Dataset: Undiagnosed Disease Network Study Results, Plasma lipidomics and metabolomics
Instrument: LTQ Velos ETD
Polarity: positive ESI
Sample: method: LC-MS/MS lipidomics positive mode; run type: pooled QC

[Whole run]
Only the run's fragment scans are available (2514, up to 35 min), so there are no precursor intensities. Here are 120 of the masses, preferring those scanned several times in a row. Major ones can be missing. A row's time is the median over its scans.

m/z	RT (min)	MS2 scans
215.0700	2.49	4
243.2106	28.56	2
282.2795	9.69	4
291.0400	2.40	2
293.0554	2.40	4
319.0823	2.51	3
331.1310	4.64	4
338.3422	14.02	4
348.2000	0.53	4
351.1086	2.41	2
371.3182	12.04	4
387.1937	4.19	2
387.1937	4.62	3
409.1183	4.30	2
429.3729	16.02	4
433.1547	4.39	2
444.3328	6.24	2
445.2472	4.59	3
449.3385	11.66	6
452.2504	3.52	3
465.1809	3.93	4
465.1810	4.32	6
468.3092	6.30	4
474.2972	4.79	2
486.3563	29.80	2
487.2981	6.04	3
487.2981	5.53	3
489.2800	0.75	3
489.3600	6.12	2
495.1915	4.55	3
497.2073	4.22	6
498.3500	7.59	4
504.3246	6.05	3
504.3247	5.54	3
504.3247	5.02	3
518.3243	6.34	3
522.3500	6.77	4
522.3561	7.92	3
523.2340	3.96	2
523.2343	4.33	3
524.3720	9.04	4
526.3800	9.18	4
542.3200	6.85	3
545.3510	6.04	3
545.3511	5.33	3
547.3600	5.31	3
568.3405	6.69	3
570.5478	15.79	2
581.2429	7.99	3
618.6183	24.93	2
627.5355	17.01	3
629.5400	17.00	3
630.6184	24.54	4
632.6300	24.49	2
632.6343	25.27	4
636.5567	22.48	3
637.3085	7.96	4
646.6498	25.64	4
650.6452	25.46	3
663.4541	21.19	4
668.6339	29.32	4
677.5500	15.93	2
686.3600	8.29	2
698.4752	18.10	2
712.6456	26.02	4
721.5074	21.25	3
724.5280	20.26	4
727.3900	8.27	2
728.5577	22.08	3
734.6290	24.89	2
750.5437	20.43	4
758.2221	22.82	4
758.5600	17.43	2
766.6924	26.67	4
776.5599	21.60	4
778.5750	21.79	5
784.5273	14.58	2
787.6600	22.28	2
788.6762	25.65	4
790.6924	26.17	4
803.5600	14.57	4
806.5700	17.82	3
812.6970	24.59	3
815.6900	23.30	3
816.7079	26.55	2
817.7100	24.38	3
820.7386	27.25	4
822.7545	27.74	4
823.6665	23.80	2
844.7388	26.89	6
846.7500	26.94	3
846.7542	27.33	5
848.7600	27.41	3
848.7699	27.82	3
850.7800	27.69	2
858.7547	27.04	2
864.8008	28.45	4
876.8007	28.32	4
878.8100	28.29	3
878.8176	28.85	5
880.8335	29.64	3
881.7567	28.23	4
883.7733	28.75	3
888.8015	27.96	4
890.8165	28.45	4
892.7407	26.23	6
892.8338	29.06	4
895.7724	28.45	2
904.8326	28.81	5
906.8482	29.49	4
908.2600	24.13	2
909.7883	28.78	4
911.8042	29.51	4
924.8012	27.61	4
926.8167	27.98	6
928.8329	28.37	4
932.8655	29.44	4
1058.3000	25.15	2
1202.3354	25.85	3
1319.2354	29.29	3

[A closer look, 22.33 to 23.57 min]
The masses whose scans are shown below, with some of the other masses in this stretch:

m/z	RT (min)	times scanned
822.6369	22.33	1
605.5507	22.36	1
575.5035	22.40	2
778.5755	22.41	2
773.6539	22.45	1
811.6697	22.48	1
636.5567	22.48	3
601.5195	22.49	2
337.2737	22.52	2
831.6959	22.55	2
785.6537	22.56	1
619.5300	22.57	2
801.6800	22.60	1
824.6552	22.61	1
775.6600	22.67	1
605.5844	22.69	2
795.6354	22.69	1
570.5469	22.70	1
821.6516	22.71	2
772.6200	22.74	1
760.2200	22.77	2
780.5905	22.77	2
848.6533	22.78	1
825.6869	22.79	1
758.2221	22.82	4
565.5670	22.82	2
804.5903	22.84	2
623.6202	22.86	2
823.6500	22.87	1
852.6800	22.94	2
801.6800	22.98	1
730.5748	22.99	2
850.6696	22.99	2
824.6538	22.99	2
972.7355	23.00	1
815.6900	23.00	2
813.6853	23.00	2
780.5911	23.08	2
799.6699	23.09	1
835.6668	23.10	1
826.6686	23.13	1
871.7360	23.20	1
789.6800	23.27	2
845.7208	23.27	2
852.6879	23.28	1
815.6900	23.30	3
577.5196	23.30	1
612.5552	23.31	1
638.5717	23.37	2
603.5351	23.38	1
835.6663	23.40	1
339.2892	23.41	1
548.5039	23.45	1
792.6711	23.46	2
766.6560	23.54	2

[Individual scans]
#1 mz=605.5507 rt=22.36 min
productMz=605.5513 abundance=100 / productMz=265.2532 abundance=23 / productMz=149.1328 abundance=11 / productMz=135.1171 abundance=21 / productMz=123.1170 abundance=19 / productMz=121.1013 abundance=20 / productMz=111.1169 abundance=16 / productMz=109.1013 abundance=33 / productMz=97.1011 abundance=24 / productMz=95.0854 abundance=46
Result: The ion is C39H73O4+. Likely class: Glycerolipids.
Peaks: 95.0854 C7H11+; 97.1011 C7H13+; 109.1013 C8H13+; 111.1169 C8H15+; 121.1013 C9H13+; 123.1170 C9H15+; 135.1171 C10H15+; 149.1328 C11H17+; 265.2532 C18H33O+; 605.5513 precursor

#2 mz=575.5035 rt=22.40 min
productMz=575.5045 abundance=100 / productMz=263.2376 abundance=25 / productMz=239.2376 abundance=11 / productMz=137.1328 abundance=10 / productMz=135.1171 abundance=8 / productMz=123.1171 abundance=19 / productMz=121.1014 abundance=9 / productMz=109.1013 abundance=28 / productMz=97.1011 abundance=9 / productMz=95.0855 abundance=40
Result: The ion is C37H67O4+. Likely class: Glycerolipids.
Peaks: 95.0855 C7H11+; 97.1011 C7H13+; 109.1013 C8H13+; 121.1014 C9H13+; 123.1171 C9H15+; 135.1171 C10H15+; 137.1328 C10H17+; 239.2376 C16H31O+; 263.2376 C18H31O+; 575.5045 precursor

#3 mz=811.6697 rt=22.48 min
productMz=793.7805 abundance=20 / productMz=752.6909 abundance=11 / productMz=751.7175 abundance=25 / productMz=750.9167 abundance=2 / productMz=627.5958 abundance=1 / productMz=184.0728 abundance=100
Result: sphingomyelin; SM 42:3;O2; C47H91N2O6P; [M+H]+. Sum composition; the individual chains are not resolved.
Peaks: 184.0728 C5H15NO4P+

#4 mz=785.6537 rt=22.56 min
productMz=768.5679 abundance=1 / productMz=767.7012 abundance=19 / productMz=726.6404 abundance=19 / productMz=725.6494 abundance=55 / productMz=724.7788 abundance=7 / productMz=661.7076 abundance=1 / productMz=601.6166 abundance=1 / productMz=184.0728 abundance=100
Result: Fragments are those of a sphingomyelin. Mass fits SM 40:2;O2, C45H89N2O6P, as [M+H]+.
Peaks: 184.0728 C5H15NO4P+

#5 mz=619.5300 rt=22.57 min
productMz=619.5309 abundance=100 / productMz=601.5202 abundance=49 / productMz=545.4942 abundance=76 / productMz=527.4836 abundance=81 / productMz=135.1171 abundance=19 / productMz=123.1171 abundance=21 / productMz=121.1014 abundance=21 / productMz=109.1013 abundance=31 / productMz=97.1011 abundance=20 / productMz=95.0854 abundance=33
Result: C39H71O5+; most likely C39H70O5 as [M+H]+. No structure assigned.
Peaks: 95.0854 C7H11+; 97.1011 C7H13+; 109.1013 C8H13+; 121.1014 C9H13+; 123.1171 C9H15+; 135.1171 C10H15+; 527.4836 C36H63O2+ loss of C3H8O3; 545.4942 C36H65O3+ loss of C3H6O2; 601.5202 C39H69O4+ loss of H2O; 619.5309 precursor

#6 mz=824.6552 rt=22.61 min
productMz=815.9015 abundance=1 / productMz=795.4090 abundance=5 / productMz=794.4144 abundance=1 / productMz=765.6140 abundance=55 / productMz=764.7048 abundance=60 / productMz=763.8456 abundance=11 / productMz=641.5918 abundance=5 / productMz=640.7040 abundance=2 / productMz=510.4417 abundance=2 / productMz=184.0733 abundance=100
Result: ether phosphatidylcholine; PC O-40:4; C48H90NO7P; [M+H]+.
Peaks: 184.0733 C5H15NO4P+; 765.6140 C46H86O6P+ loss of C2H5NO

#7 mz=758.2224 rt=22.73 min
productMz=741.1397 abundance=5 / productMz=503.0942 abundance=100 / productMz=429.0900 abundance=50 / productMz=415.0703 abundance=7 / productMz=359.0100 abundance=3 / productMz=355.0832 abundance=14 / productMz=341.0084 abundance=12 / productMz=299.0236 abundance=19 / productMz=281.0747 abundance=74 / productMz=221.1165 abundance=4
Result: Likely siloxane background ion. A better scan would help confirm this.

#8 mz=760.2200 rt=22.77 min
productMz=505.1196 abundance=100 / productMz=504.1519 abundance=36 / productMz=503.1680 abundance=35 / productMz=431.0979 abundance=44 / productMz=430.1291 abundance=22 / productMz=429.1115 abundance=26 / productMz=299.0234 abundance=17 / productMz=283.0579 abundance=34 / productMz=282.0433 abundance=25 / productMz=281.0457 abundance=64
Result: Likely siloxane background ion. A better scan would help confirm this.

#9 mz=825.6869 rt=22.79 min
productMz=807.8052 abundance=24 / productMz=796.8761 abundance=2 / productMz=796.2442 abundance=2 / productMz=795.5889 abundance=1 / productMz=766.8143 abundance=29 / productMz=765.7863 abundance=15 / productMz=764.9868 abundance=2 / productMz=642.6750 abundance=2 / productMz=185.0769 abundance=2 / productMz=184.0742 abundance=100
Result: Level 4: C48H94N2O6P+.
Peaks: 184.0742 C5H15NO4P+

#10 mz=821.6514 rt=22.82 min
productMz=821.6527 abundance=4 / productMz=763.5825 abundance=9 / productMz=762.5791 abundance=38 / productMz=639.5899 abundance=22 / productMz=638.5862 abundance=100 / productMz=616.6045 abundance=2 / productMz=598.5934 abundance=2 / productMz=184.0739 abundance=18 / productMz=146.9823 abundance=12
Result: C46H91N2NaO6P+; most likely C46H91N2O6P as [M+Na]+. No structure assigned. Likely class: Sphingolipids.
Peaks: 146.9823 C2H5NaO4P+; 762.5791 C43H82NNaO6P+ loss of C3H9N; 821.6527 precursor

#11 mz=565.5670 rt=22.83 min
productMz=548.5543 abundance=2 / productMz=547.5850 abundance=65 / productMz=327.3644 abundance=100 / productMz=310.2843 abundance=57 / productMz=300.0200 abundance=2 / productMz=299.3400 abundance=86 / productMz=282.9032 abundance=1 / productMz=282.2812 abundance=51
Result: The ion is C36H73N2O2+. A better scan would help confirm this.

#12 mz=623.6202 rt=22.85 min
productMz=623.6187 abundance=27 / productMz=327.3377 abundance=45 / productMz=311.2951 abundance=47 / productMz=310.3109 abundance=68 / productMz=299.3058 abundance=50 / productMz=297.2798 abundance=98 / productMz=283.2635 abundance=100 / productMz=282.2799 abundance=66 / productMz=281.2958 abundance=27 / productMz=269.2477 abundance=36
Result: Likely inorganic or metal-containing ion. A better scan would help confirm this.

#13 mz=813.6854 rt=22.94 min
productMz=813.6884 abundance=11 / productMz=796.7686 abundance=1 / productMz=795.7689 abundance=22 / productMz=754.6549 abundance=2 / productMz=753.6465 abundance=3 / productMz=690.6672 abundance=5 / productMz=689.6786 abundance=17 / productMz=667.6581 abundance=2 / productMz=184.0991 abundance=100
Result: C47H94N2O6P+; most likely C47H93N2O6P as [M+H]+. No structure assigned. A better scan would help confirm this.
Peaks: 184.0991 C12H12N2+•; 689.6786 C46H89O3+ loss of CH5N2O3P; 813.6884 precursor

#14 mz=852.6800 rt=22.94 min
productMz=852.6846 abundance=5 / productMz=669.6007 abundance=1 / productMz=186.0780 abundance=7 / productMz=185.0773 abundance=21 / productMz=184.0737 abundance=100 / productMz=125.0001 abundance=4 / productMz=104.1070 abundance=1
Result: [M+H]+ of PC O-42:4, C50H94NO7P (rule-based lipid annotation). Sum composition; the individual chains are not resolved.
Peaks: 125.0001 C2H6O4P+; 184.0737 C5H15NO4P+; 852.6846 precursor

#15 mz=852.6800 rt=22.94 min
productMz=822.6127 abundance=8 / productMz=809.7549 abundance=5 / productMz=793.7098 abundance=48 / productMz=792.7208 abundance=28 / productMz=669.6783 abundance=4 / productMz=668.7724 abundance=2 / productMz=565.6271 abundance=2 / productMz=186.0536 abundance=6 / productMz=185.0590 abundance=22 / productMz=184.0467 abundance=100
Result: Best ion formula, uncertain: C50H95NO7P+. A better scan would help confirm this.

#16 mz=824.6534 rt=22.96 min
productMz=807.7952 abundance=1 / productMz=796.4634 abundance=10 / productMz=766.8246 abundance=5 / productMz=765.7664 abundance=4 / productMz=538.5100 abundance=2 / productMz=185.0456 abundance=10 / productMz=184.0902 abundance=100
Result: Best ion formula, uncertain: C48H91NO7P+. A better scan would help confirm this.

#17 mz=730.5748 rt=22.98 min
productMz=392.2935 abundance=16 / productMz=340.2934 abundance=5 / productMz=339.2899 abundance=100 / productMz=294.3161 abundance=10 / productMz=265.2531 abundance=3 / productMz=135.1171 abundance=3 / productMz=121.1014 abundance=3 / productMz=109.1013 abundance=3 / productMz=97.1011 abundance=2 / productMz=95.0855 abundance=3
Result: The ion is C41H81NO7P+. Likely class: Glycerophospholipids.
Peaks: 294.3161 C20H40N+; 339.2899 C21H39O3+

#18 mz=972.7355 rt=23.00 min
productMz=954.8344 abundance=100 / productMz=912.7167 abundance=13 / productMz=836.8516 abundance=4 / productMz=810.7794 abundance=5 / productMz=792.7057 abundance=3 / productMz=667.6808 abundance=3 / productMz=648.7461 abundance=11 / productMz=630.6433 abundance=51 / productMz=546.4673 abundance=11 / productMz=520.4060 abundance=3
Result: Best ion formula, uncertain: C54H102NO13+. A better scan would help confirm this.

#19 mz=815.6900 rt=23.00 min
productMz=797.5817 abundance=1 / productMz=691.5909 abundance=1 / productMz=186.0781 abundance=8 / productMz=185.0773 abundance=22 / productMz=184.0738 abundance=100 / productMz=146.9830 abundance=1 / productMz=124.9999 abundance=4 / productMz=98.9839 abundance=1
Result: Likely the lipid SM 42:2;O2 (C47H93N2O6P, [M+H]+). What was isolated is the M+2 isotope of that ion.

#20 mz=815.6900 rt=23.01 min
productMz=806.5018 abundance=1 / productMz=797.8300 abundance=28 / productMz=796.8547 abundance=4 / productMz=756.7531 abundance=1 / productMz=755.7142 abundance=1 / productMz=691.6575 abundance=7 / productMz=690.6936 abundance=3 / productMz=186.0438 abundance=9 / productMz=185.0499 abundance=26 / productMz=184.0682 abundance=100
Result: Best ion formula, uncertain: C47H94N2O6P+. What was isolated is the M+2 isotope of that ion.

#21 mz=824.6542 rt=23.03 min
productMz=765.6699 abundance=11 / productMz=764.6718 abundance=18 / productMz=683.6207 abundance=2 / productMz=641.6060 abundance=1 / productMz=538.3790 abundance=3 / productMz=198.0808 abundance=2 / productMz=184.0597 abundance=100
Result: C48H91NO7P+; most likely C48H92NO8P as [M+H-H2O]+. No structure assigned. A better scan would help confirm this.
Peaks: 184.0597 C8H10NO4+

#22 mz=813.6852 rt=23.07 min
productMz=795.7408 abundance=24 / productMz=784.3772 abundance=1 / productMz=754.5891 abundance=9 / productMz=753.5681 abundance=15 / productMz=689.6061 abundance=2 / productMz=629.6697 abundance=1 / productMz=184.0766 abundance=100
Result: Likely the lipid SM 42:2;O2 (C47H93N2O6P, [M+H]+). A better scan would help confirm this.
Peaks: 184.0766 C12H10NO+

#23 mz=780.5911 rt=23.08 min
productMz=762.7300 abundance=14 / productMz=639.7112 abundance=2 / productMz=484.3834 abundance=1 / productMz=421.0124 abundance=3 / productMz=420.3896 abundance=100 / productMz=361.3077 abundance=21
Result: The ion is C45H83NO7P+. Likely class: Glycerophospholipids. A better scan would help confirm this.

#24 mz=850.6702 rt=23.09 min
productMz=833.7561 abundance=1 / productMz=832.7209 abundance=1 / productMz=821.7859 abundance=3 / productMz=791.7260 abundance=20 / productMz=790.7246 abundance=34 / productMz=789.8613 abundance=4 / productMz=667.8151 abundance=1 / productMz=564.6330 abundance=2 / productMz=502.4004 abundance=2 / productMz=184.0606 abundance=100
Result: Tentatively the lipid PC 42:3 (C50H94NO8P, [M+H-H2O]+). A better scan would help confirm this.
Peaks: 184.0606 C8H10NO4+

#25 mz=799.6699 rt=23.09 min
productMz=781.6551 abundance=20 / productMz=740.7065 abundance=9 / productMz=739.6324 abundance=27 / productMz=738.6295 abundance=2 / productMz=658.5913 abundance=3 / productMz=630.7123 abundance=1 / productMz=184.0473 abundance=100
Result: Best ion formula, uncertain: C46H92N2O6P+. A better scan would help confirm this.

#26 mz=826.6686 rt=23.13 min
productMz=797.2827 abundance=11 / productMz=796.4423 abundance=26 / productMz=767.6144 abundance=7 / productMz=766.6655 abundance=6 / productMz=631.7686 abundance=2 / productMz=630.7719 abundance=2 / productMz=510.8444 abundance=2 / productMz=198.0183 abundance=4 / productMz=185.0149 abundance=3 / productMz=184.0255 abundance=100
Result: Best ion formula, uncertain: C48H93NO7P+. A better scan would help confirm this.

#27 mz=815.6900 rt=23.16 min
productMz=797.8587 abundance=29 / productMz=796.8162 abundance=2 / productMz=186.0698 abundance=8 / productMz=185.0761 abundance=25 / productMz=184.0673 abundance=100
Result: Best ion formula, uncertain: C47H94N2O6P+. What was isolated is the M+2 isotope of that ion.

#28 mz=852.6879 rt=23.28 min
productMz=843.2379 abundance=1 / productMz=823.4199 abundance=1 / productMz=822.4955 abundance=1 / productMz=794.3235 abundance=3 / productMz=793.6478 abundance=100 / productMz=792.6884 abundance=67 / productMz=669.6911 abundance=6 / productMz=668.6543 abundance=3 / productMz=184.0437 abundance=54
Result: Best ion formula, uncertain: C50H95NO7P+. A better scan would help confirm this.
Peaks: 669.6911 C47H89O+ loss of C3H6NO6P; 793.6478 C48H90O6P+ loss of C2H5NO

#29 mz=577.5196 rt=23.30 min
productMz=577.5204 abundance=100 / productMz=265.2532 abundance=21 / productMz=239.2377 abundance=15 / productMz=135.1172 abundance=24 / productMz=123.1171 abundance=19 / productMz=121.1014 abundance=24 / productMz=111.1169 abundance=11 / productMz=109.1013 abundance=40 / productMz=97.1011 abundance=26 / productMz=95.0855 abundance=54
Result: The ion is C37H69O4+. Likely class: Glycerolipids.
Peaks: 95.0855 C7H11+; 97.1011 C7H13+; 109.1013 C8H13+; 111.1169 C8H15+; 121.1014 C9H13+; 123.1171 C9H15+; 135.1172 C10H15+; 239.2377 C16H31O+; 265.2532 C18H33O+; 577.5204 precursor

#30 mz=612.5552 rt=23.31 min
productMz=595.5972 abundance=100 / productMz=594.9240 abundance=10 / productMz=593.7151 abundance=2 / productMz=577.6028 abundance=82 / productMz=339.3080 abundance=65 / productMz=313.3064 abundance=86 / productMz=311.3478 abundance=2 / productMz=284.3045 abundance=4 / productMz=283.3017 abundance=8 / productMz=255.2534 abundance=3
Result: The ion is C37H74NO5+. A better scan would help confirm this. Some main peaks are unassigned, so the spectrum may be mixed.

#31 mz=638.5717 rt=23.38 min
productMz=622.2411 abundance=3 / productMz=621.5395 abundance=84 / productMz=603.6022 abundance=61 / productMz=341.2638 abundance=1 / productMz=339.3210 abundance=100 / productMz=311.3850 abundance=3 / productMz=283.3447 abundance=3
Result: Best ion formula, uncertain: C39H76NO5+. Some main peaks are unassigned, so the spectrum may be mixed.

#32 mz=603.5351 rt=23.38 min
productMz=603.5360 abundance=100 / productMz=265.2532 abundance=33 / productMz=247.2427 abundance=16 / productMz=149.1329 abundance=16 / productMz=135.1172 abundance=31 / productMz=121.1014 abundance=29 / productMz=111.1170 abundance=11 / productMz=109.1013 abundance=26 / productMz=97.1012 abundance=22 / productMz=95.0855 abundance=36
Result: The ion is C39H71O4+. Likely class: Glycerolipids.
Peaks: 95.0855 C7H11+; 97.1012 C7H13+; 109.1013 C8H13+; 111.1170 C8H15+; 121.1014 C9H13+; 135.1172 C10H15+; 149.1329 C11H17+; 247.2427 C18H31+; 265.2532 C18H33O+; 603.5360 precursor

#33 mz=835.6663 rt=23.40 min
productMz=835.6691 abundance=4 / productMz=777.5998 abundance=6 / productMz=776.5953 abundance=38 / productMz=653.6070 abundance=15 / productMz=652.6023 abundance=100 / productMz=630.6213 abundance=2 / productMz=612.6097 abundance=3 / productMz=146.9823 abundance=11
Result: Lipid SM 42:2;O2 (C47H93N2O6P, [M+Na]+); chains and positions are not fixed.
Peaks: 146.9823 C2H5NaO4P+; 776.5953 C44H84NNaO6P+ loss of C3H9N; 835.6691 precursor

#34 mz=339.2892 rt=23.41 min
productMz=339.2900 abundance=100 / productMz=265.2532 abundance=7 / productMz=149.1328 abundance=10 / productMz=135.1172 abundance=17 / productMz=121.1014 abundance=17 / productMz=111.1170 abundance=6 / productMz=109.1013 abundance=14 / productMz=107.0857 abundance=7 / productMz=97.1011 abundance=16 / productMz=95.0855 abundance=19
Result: The ion is C21H39O3+.
Peaks: 95.0855 C7H11+; 97.1011 C7H13+; 107.0857 C8H11+; 109.1013 C8H13+; 111.1170 C8H15+; 121.1014 C9H13+; 135.1172 C10H15+; 149.1328 C11H17+ loss of C10H22O3; 265.2532 C18H33O+ loss of C3H6O2; 339.2900 precursor

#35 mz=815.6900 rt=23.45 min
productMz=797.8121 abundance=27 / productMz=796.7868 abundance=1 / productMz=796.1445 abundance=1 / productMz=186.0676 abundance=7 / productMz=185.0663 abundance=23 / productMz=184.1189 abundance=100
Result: Best ion formula, uncertain: C47H94N2O6P+. What was isolated is the M+2 isotope of that ion.

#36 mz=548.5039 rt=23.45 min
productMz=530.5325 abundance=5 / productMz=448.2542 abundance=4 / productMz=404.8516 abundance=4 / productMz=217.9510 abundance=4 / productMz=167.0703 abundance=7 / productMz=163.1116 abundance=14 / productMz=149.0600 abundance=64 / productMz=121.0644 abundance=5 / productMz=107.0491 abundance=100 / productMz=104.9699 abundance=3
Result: [M+NH4]+ of C35H62O3; probably Irganox 1076, CCCCCCCCCCCCCCCCCCOC(=O)CCc1cc(C(C)(C)C)c(O)c(C(C)(C)C)c1 or a near isomer. Likely class: Fatty Acyls.
Peaks: 107.0491 C7H7O+; 121.0644 C8H9O+; 149.0600 C9H9O2+; 163.1116 C11H15O+; 167.0703 C9H11O3+

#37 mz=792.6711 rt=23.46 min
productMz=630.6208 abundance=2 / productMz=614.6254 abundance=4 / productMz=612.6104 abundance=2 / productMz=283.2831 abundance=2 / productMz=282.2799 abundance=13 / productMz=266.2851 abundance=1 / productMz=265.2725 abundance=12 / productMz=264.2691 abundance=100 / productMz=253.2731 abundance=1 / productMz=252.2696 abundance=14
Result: Likely the lipid HexCer 42:2;O2 (C48H91NO8, [M+H-H2O]+).
Peaks: 252.2696 C17H34N+; 264.2691 C18H34N+; 282.2799 C18H36NO+; 614.6254 C42H80NO+ loss of C6H10O6

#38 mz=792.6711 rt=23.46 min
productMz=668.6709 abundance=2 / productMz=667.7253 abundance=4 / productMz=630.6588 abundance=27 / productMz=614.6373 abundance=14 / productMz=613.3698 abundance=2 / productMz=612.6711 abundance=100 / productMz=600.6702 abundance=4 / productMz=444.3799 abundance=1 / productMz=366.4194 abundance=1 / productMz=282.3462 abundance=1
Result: The ion is C48H90NO7+. A better scan would help confirm this.

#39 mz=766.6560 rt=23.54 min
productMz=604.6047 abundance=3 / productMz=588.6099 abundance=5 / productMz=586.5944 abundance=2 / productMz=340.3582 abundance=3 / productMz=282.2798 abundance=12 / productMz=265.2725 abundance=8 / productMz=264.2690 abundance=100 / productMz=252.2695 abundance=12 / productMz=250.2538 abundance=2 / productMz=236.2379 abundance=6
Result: C46H88NO7+; most likely C46H89NO8 as [M+H-H2O]+. No structure assigned. Likely class: Sphingolipids.
Peaks: 236.2379 C16H30N+; 252.2695 C17H34N+; 264.2690 C18H34N+; 282.2798 C18H36NO+; 588.6099 C40H78NO+ loss of C6H10O6

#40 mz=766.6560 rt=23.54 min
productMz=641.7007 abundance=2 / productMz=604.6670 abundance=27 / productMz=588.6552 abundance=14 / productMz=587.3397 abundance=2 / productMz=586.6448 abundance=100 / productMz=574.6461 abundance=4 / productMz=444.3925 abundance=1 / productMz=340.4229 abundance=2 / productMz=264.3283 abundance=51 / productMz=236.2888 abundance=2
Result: The ion is C46H88NO7+. A better scan would help confirm this.

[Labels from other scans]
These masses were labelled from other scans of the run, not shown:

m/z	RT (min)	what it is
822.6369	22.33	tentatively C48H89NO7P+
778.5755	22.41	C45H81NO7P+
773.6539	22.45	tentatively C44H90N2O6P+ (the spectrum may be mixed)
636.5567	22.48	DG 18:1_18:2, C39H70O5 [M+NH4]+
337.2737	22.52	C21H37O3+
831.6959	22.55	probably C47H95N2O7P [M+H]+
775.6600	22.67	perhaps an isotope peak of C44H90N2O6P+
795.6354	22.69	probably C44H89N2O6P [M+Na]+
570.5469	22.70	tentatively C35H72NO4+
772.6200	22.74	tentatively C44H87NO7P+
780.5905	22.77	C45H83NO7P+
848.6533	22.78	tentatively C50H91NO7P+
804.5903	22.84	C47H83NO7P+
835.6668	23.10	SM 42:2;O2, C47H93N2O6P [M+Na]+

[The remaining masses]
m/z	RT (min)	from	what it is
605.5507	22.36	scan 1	C39H73O4+
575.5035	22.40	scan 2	C37H67O4+
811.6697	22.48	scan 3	SM 42:3;O2, C47H91N2O6P [M+H]+
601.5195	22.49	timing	probably [M+H-H2O]+ of the molecule that gives 636.5567 (DG 18:1_18:2)
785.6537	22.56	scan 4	SM 40:2;O2, C45H89N2O6P [M+H]+
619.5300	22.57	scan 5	probably C39H70O5 [M+H]+
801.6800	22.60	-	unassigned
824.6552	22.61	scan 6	PC O-40:4, C48H90NO7P [M+H]+
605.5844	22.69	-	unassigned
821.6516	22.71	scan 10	probably C46H91N2O6P [M+Na]+
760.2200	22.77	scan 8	probably a siloxane background ion
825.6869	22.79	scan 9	C48H94N2O6P+
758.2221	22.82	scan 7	probably a siloxane background ion
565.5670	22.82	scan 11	probably C36H73N2O2+
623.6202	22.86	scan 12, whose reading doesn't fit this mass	unassigned
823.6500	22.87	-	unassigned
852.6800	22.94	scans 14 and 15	PC O-42:4, C50H94NO7P [M+H]+
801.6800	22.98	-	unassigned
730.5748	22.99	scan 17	C41H81NO7P+
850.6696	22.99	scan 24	tentatively PC 42:3, C50H94NO8P [M+H-H2O]+
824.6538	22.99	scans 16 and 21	probably C48H92NO8P [M+H-H2O]+
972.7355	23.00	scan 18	tentatively C54H102NO13+
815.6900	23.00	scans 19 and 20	perhaps an isotope peak of C47H94N2O6P+
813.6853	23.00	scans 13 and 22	likely SM 42:2;O2, C47H93N2O6P [M+H]+
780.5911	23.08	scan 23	probably C45H83NO7P+
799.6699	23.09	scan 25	tentatively C46H92N2O6P+
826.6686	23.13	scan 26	tentatively C48H93NO7P+
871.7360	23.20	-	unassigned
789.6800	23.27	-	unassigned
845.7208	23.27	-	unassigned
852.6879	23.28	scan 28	tentatively C50H95NO7P+
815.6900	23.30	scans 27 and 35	perhaps an isotope peak of C47H94N2O6P+
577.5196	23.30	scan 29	C37H69O4+
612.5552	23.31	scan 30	probably C37H74NO5+ (the spectrum may be mixed)
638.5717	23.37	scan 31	tentatively C39H76NO5+ (the spectrum may be mixed)
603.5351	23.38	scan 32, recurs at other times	C39H71O4+ (perhaps background, or a peak's tail)
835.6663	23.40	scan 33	SM 42:2;O2, C47H93N2O6P [M+Na]+
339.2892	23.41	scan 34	C21H39O3+
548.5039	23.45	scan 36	likely Irganox 1076 or an isomer, C35H62O3 [M+NH4]+, usually a lab contaminant
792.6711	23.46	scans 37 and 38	likely HexCer 42:2;O2, C48H91NO8 [M+H-H2O]+
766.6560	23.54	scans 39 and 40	probably C46H89NO8 [M+H-H2O]+

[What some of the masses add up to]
- At 22.48 min, 2 masses probably come from one molecule, DG 18:1_18:2 (C39H70O5): 636.5567 [M+NH4]+ and 601.5195 [M+H-H2O]+.